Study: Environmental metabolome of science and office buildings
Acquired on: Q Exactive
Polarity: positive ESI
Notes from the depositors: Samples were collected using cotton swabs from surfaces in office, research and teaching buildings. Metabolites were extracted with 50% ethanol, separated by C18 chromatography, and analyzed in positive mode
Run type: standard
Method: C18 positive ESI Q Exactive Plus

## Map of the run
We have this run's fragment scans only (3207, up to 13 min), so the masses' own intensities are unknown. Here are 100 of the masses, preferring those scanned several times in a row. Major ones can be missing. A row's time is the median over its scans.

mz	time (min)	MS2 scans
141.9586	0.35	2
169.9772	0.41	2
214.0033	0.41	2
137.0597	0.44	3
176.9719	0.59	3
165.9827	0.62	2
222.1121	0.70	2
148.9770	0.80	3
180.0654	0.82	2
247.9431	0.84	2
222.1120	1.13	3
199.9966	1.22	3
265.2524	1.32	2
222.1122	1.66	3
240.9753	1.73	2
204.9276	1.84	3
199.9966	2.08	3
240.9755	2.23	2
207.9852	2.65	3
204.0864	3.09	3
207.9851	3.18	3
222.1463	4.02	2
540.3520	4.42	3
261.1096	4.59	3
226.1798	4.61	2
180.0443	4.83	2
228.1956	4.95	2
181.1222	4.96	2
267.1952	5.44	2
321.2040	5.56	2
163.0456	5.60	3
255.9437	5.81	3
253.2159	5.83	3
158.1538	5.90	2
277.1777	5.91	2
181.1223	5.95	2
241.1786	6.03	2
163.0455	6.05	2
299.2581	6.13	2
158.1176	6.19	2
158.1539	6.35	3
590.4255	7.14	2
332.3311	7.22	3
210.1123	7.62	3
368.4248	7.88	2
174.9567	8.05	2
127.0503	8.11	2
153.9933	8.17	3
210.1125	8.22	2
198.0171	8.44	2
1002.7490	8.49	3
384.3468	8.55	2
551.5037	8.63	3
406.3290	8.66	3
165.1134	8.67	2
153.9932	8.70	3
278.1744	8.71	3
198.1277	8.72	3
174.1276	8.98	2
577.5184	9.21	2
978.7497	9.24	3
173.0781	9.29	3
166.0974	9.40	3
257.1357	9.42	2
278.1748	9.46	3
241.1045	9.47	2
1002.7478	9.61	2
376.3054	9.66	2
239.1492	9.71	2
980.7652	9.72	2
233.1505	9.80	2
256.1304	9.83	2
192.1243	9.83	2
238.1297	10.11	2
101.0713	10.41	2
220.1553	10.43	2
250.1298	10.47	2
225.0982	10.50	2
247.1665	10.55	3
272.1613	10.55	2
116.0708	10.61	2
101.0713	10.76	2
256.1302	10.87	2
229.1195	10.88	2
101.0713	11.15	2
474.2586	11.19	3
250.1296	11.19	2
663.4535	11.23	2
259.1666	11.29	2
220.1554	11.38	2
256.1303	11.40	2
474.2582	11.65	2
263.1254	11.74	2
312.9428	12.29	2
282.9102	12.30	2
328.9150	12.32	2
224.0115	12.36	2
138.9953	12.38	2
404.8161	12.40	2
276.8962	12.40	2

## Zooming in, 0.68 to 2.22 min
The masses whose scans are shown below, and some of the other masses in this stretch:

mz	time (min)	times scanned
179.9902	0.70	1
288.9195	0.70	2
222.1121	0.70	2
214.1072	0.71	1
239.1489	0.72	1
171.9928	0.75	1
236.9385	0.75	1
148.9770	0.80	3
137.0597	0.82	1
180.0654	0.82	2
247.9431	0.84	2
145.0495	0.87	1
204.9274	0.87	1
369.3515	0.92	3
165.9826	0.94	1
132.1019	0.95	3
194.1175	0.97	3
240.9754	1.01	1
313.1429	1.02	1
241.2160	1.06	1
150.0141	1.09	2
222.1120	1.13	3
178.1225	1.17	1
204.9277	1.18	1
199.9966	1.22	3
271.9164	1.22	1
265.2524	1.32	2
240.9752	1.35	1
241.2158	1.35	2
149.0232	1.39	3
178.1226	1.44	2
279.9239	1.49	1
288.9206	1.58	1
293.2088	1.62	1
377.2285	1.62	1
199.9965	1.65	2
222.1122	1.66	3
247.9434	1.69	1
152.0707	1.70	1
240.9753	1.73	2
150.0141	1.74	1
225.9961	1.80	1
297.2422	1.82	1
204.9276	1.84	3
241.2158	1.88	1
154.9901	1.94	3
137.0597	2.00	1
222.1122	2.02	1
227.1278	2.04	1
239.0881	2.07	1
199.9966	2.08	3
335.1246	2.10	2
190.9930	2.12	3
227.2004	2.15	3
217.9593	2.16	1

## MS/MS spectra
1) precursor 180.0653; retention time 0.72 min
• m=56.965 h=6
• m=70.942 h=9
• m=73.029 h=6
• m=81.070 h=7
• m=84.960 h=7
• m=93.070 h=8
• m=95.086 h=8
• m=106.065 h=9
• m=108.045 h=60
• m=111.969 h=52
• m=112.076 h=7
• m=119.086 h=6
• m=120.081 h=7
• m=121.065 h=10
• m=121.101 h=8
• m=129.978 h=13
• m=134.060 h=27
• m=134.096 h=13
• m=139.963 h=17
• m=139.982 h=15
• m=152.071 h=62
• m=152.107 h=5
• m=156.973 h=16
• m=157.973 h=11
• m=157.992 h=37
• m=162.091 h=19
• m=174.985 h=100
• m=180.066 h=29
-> Tentative composition C9H10NO3+. Some main peaks are unassigned, so the spectrum may be mixed.

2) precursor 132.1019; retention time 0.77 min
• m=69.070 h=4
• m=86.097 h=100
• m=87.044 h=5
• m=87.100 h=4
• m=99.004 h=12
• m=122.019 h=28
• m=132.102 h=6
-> C6H14NO2+; most likely C6H13NO2 as [M+H]+. No structure assigned. Estimated probability 0.98.
Chance of each structure for C6H13NO2 [M+H]+: Leucine, CC(C)CC(N)C(=O)O (30%) | Isoleucine, CCC(C)C(N)C(=O)O (13%) | Norleucine, CCCCC(N)C(=O)O (3%) | other (54%)
Fragment ions: 132.102 C6H14NO2+ precursor | 87.044 C4H7O2+ | 86.097 C5H12N+ | 69.070 C5H9+

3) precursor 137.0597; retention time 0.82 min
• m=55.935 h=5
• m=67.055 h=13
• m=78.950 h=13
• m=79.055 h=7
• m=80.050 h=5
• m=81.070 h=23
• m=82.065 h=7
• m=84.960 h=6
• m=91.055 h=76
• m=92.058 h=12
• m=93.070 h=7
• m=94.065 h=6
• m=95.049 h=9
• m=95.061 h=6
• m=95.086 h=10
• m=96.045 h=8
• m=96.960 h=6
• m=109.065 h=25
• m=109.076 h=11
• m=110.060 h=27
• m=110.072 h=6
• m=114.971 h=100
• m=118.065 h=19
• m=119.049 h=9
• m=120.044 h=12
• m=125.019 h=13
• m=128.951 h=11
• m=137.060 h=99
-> C8H9O2+; most likely C8H8O2 as [M+H]+. No structure assigned.

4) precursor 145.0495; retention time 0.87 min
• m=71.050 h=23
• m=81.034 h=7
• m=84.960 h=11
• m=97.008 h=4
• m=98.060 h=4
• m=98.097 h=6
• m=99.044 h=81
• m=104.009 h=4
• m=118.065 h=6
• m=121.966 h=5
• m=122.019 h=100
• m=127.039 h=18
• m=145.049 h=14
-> Ion formula C6H9O4+; adduct and structure open. Estimated probability 0.99.
Fragment ions: 145.049 C6H9O4+ precursor | 127.039 C6H7O3+ | 99.044 C5H7O2+ | 81.034 C5H5O+ | 71.050 C4H7O+

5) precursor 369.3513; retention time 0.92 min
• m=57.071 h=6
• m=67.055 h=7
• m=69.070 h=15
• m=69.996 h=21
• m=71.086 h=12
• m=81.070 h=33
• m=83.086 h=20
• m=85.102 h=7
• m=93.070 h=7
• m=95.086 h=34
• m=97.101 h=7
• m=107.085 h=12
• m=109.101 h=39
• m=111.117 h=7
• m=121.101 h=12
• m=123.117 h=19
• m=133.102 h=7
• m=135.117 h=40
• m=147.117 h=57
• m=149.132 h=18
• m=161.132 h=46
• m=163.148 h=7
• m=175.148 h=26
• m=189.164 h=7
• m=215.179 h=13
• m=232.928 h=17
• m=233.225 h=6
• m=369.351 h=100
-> Ion formula C27H45+; adduct and structure open. Estimated probability 1.00. Likely class: Steroids and steroid derivatives.
Fragment ions: 369.351 C27H45+ precursor | 215.179 C16H23+ | 189.164 C14H21+ | 175.148 C13H19+ | 163.148 C12H19+ | 161.132 C12H17+ | 149.132 C11H17+ | 147.117 C11H15+ | 135.117 C10H15+ | 133.102 C10H13+ | 123.117 C9H15+ | 121.101 C9H13+ | 111.117 C8H15+ | 109.101 C8H13+ | 107.085 C8H11+ | 97.101 C7H13+ | 95.086 C7H11+ | 93.070 C7H9+ | 85.102 C6H13+ | 83.086 C6H11+ | 81.070 C6H9+ | 71.086 C5H11+ | 69.070 C5H9+ | 67.055 C5H7+ | 57.071 C4H9+

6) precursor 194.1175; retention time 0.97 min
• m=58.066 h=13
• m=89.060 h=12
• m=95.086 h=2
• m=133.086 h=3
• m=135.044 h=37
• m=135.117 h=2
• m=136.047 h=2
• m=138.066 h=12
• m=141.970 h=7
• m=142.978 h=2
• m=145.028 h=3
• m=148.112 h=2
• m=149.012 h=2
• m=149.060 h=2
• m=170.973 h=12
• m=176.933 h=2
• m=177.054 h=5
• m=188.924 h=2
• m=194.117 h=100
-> Ion formula C11H16NO2+; adduct and structure open. Estimated probability 0.99.
Chance of each structure: 4-[2-(methylamino)propyl]benzoic acid, CNC(C)Cc1ccc(C(=O)O)cc1 as [M+H]+ (6%) | 3,4-Methylenedioxy-N-methylamphetamine (MDMA), CNC(C)Cc1ccc2c(c1)OCO2 as [M+H]+ (6%) | (4-carboxyphenyl)methyl-trimethylazanium, C[N+](C)(C)Cc1ccc(C(=O)O)cc1 as [M]+ (5%) | other (83%)
Fragment ions: 194.117 C11H16NO2+ precursor | 149.060 C9H9O2+ | 148.112 C10H14N+ | 135.117 C10H15+ | 135.044 C8H7O2+ | 95.086 C7H11+ | 58.066 C3H8N+

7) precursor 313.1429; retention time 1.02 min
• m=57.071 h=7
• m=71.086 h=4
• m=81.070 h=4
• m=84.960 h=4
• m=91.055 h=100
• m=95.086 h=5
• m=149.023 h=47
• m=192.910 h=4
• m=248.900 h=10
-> Benzyl butyl phthalate, CCCCOC(=O)c1ccccc1C(=O)OCc1ccccc1 or a close isomer (C19H20O4, [M+H]+). Estimated probability 0.93.
Chance of each structure for C19H20O4 [M+H]+: Benzyl butyl phthalate, CCCCOC(=O)c1ccccc1C(=O)OCc1ccccc1 (45%) | other (55%)
Fragment ions: 149.023 C8H5O3+ | 95.086 C7H11+ | 91.055 C7H7+ | 81.070 C6H9+ | 71.086 C5H11+ | 57.071 C4H9+

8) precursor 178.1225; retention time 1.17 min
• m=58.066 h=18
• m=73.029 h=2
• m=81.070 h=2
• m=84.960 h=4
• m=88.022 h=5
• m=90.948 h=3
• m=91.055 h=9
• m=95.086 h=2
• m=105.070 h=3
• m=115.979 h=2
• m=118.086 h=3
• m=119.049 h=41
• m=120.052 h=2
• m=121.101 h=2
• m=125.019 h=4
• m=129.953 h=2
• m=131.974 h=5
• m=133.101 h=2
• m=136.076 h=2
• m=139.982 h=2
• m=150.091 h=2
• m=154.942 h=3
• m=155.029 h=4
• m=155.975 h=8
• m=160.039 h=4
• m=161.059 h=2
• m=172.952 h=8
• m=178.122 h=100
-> Ion formula C11H16NO+; adduct and structure open. Estimated probability 0.99.
Fragment ions: 178.122 C11H16NO+ precursor | 150.091 C9H12NO+ | 136.076 C8H10NO+ | 133.101 C10H13+ | 121.101 C9H13+ | 119.049 C8H7O+ | 105.070 C8H9+ | 95.086 C7H11+ | 91.055 C7H7+ | 81.070 C6H9+ | 58.066 C3H8N+

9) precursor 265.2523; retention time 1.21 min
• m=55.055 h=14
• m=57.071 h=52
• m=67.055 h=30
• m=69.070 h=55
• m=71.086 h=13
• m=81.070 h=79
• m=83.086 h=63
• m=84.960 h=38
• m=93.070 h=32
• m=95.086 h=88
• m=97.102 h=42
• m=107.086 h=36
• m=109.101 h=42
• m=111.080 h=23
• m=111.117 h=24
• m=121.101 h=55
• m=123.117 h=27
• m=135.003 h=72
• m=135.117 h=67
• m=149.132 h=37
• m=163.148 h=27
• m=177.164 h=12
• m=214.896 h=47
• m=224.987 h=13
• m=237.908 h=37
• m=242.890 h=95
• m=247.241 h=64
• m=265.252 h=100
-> Ion formula C18H33O+; adduct and structure open. Estimated probability 1.00. Likely class: Fatty Acyls.
Fragment ions: 265.252 C18H33O+ precursor | 177.164 C13H21+ | 163.148 C12H19+ | 149.132 C11H17+ | 135.117 C10H15+ | 123.117 C9H15+ | 121.101 C9H13+ | 111.117 C8H15+ | 111.080 C7H11O+ | 109.101 C8H13+ | 107.086 C8H11+ | 97.102 C7H13+ | 95.086 C7H11+ | 93.070 C7H9+ | 83.086 C6H11+ | 81.070 C6H9+ | 71.086 C5H11+ | 69.070 C5H9+ | 67.055 C5H7+ | 57.071 C4H9+ | 55.055 C4H7+

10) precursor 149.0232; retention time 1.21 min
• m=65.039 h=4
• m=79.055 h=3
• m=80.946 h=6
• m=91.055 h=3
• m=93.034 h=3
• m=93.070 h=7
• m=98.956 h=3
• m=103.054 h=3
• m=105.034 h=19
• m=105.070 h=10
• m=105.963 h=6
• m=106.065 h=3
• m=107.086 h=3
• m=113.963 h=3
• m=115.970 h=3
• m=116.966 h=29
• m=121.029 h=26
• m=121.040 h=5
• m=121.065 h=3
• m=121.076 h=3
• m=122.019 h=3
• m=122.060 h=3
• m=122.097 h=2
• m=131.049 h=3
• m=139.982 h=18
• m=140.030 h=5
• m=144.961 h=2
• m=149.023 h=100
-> Ion formula C8H5O3+; adduct and structure open. May be an in-source fragment.

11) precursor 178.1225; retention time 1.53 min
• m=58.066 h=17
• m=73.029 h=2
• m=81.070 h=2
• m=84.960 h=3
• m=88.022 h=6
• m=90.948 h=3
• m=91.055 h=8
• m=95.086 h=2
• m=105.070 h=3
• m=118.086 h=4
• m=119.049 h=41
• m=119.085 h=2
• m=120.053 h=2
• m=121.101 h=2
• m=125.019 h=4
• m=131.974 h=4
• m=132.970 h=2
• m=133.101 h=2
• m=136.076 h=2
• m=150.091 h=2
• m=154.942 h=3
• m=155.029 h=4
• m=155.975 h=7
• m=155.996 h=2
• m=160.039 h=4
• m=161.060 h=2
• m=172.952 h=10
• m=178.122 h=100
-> C11H16NO+; most likely C11H15NO as [M+H]+. No structure assigned. Estimated probability 0.92.
Fragment ions: 178.122 C11H16NO+ precursor | 150.091 C9H12NO+ | 136.076 C8H10NO+ | 133.101 C10H13+ | 121.101 C9H13+ | 119.085 C9H11+ | 119.049 C8H7O+ | 105.070 C8H9+ | 95.086 C7H11+ | 91.055 C7H7+ | 81.070 C6H9+ | 58.066 C3H8N+

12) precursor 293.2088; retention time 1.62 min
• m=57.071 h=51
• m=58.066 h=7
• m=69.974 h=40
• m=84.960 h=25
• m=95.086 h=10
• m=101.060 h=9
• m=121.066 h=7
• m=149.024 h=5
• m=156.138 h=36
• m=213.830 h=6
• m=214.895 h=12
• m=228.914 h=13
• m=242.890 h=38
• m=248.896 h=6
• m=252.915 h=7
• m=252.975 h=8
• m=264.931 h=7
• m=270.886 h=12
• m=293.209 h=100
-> Tentative composition C16H30NaO3+. This ion alone may not settle the call.

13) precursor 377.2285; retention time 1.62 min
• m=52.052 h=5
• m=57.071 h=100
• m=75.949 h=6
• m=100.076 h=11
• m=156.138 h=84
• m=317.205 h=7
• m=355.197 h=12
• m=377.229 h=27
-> By mass alone: 100.076 C5H10NO+, 57.071 C4H9+. Formula: undetermined. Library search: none.

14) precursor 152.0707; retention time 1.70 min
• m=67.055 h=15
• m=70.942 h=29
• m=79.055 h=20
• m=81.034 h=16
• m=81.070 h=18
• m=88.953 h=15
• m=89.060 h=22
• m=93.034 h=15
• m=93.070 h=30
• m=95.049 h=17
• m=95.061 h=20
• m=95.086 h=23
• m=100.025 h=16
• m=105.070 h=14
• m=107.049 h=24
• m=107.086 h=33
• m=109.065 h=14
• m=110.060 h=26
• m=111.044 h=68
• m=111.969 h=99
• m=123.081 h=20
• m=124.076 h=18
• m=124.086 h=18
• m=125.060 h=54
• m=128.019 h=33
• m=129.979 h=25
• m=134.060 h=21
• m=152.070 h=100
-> Ion formula C8H10NO2+; adduct and structure open. Estimated probability 0.98.
Fragment ions: 152.070 C8H10NO2+ precursor | 134.060 C8H8NO+ | 125.060 C7H9O2+ | 124.076 C7H10NO+ | 111.044 C6H7O2+ | 110.060 C6H8NO+ | 109.065 C7H9O+ | 107.049 C7H7O+ | 95.049 C6H7O+ | 93.070 C7H9+ | 93.034 C6H5O+ | 81.070 C6H9+ | 81.034 C5H5O+ | 79.055 C6H7+ | 67.055 C5H7+

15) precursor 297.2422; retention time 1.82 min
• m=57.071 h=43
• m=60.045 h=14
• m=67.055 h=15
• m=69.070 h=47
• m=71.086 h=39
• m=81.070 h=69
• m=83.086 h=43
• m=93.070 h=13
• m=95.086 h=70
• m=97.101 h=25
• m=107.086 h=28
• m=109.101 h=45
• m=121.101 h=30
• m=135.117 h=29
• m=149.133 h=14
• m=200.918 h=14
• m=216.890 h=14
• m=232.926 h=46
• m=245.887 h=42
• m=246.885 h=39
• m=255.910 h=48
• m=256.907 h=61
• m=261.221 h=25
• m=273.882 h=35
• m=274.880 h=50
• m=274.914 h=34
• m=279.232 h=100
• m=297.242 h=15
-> Ion formula C18H33O3+; adduct and structure open. Estimated probability 1.00.
Fragment ions: 297.242 C18H33O3+ precursor | 279.232 C18H31O2+ | 261.221 C18H29O+ | 149.133 C11H17+ | 135.117 C10H15+ | 121.101 C9H13+ | 109.101 C8H13+ | 107.086 C8H11+ | 97.101 C7H13+ | 95.086 C7H11+ | 93.070 C7H9+ | 83.086 C6H11+ | 81.070 C6H9+ | 71.086 C5H11+ | 69.070 C5H9+ | 67.055 C5H7+ | 57.071 C4H9+

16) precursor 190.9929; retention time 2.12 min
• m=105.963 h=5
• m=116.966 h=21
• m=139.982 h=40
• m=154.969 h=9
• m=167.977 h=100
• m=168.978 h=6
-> Likely inorganic or metal-containing ion. Estimated probability 0.80.

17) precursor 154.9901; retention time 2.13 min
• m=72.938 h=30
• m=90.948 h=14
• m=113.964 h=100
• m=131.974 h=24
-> Likely inorganic or metal-containing ion. Estimated probability 0.80.

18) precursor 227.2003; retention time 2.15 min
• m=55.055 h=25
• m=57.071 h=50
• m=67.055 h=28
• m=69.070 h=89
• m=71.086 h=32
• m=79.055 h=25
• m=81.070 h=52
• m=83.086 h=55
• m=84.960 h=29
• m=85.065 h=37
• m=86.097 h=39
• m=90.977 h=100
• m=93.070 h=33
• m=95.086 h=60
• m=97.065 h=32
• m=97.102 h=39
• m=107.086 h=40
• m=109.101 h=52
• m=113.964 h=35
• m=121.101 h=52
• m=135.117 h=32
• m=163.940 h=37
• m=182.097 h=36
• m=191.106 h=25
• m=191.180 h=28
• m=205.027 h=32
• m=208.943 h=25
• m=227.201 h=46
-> Losses from the precursor: 2 H2O to 191.180. By mass alone: 109.101 C8H13+, 97.102 C7H13+, 97.065 C6H9O+, 95.086 C7H11+, 85.065 C5H9O+, 83.086 C6H11+, 81.070 C6H9+, 71.086 C5H11+, 69.070 C5H9+, 67.055 C5H7+, 57.071 C4H9+. Formula: undetermined. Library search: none.

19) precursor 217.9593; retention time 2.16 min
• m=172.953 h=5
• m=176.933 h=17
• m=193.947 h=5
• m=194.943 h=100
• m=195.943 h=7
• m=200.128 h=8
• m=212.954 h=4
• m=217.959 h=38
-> Likely inorganic or metal-containing ion. Estimated probability 0.80.

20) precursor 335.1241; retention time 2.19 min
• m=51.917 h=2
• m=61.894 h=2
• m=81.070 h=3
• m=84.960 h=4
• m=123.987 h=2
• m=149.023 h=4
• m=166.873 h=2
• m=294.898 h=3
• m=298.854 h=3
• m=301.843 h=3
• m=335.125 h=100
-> Tentatively O=C(NNC(=O)C1CCCCC1C(=O)O)c1ccc2c(c1)OCO2 (C16H18N2O6, [M+H]+).

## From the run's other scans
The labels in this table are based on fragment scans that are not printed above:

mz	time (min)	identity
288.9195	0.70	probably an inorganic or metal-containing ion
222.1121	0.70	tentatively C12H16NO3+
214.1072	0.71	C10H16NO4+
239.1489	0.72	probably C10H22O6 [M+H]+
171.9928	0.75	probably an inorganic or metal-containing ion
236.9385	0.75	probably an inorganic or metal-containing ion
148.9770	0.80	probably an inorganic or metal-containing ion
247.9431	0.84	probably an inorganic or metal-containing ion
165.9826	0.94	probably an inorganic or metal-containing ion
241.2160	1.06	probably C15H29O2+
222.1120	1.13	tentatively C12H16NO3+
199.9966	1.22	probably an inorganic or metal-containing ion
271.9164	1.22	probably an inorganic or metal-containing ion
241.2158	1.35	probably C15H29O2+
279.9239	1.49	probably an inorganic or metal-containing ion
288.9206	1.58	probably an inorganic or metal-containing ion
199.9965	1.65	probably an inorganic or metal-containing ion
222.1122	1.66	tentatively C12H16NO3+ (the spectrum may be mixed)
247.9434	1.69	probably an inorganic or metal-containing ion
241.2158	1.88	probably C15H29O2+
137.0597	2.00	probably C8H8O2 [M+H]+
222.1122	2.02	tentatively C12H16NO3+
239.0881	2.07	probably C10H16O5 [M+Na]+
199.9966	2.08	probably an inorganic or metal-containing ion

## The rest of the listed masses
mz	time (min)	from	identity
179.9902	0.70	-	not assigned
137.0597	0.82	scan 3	probably C8H8O2 [M+H]+
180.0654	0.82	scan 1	tentatively C9H10NO3+ (the spectrum may be mixed)
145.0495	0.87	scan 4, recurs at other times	C6H9O4+ (perhaps background, or a peak's tail)
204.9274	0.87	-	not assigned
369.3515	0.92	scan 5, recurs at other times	C27H45+ (perhaps background, or a peak's tail)
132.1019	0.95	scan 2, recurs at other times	probably C6H13NO2 [M+H]+ (perhaps background, or a peak's tail)
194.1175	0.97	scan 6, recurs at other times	C11H16NO2+ (perhaps background, or a peak's tail)
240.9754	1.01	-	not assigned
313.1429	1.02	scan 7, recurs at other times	Benzyl butyl phthalate or an isomer, C19H20O4 [M+H]+, usually a lab contaminant (perhaps background, or a peak's tail)
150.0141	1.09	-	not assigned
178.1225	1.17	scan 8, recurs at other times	C11H16NO+ (perhaps background, or a peak's tail)
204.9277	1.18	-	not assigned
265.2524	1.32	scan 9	C18H33O+
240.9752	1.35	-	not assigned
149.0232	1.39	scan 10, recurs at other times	probably C8H5O3+ (perhaps background, or a peak's tail)
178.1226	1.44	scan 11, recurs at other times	probably C11H15NO [M+H]+ (perhaps background, or a peak's tail)
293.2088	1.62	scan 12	tentatively C16H30NaO3+
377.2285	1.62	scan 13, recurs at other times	not assigned (perhaps background, or a peak's tail)
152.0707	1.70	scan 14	C8H10NO2+
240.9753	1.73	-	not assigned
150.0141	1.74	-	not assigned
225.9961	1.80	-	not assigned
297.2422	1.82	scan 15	C18H33O3+
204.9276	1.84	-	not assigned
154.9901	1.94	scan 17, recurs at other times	probably an inorganic or metal-containing ion (perhaps background, or a peak's tail)
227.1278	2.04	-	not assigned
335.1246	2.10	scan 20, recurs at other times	tentatively O=C(NNC(=O)C1CCCCC1C(=O)O)c1ccc2c(c1)OCO2, C16H18N2O6 [M+H]+ (perhaps background, or a peak's tail)
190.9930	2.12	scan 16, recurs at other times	probably an inorganic or metal-containing ion (perhaps background, or a peak's tail)
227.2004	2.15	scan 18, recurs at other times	not assigned (perhaps background, or a peak's tail)
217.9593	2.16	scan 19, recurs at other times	probably an inorganic or metal-containing ion (perhaps background, or a peak's tail)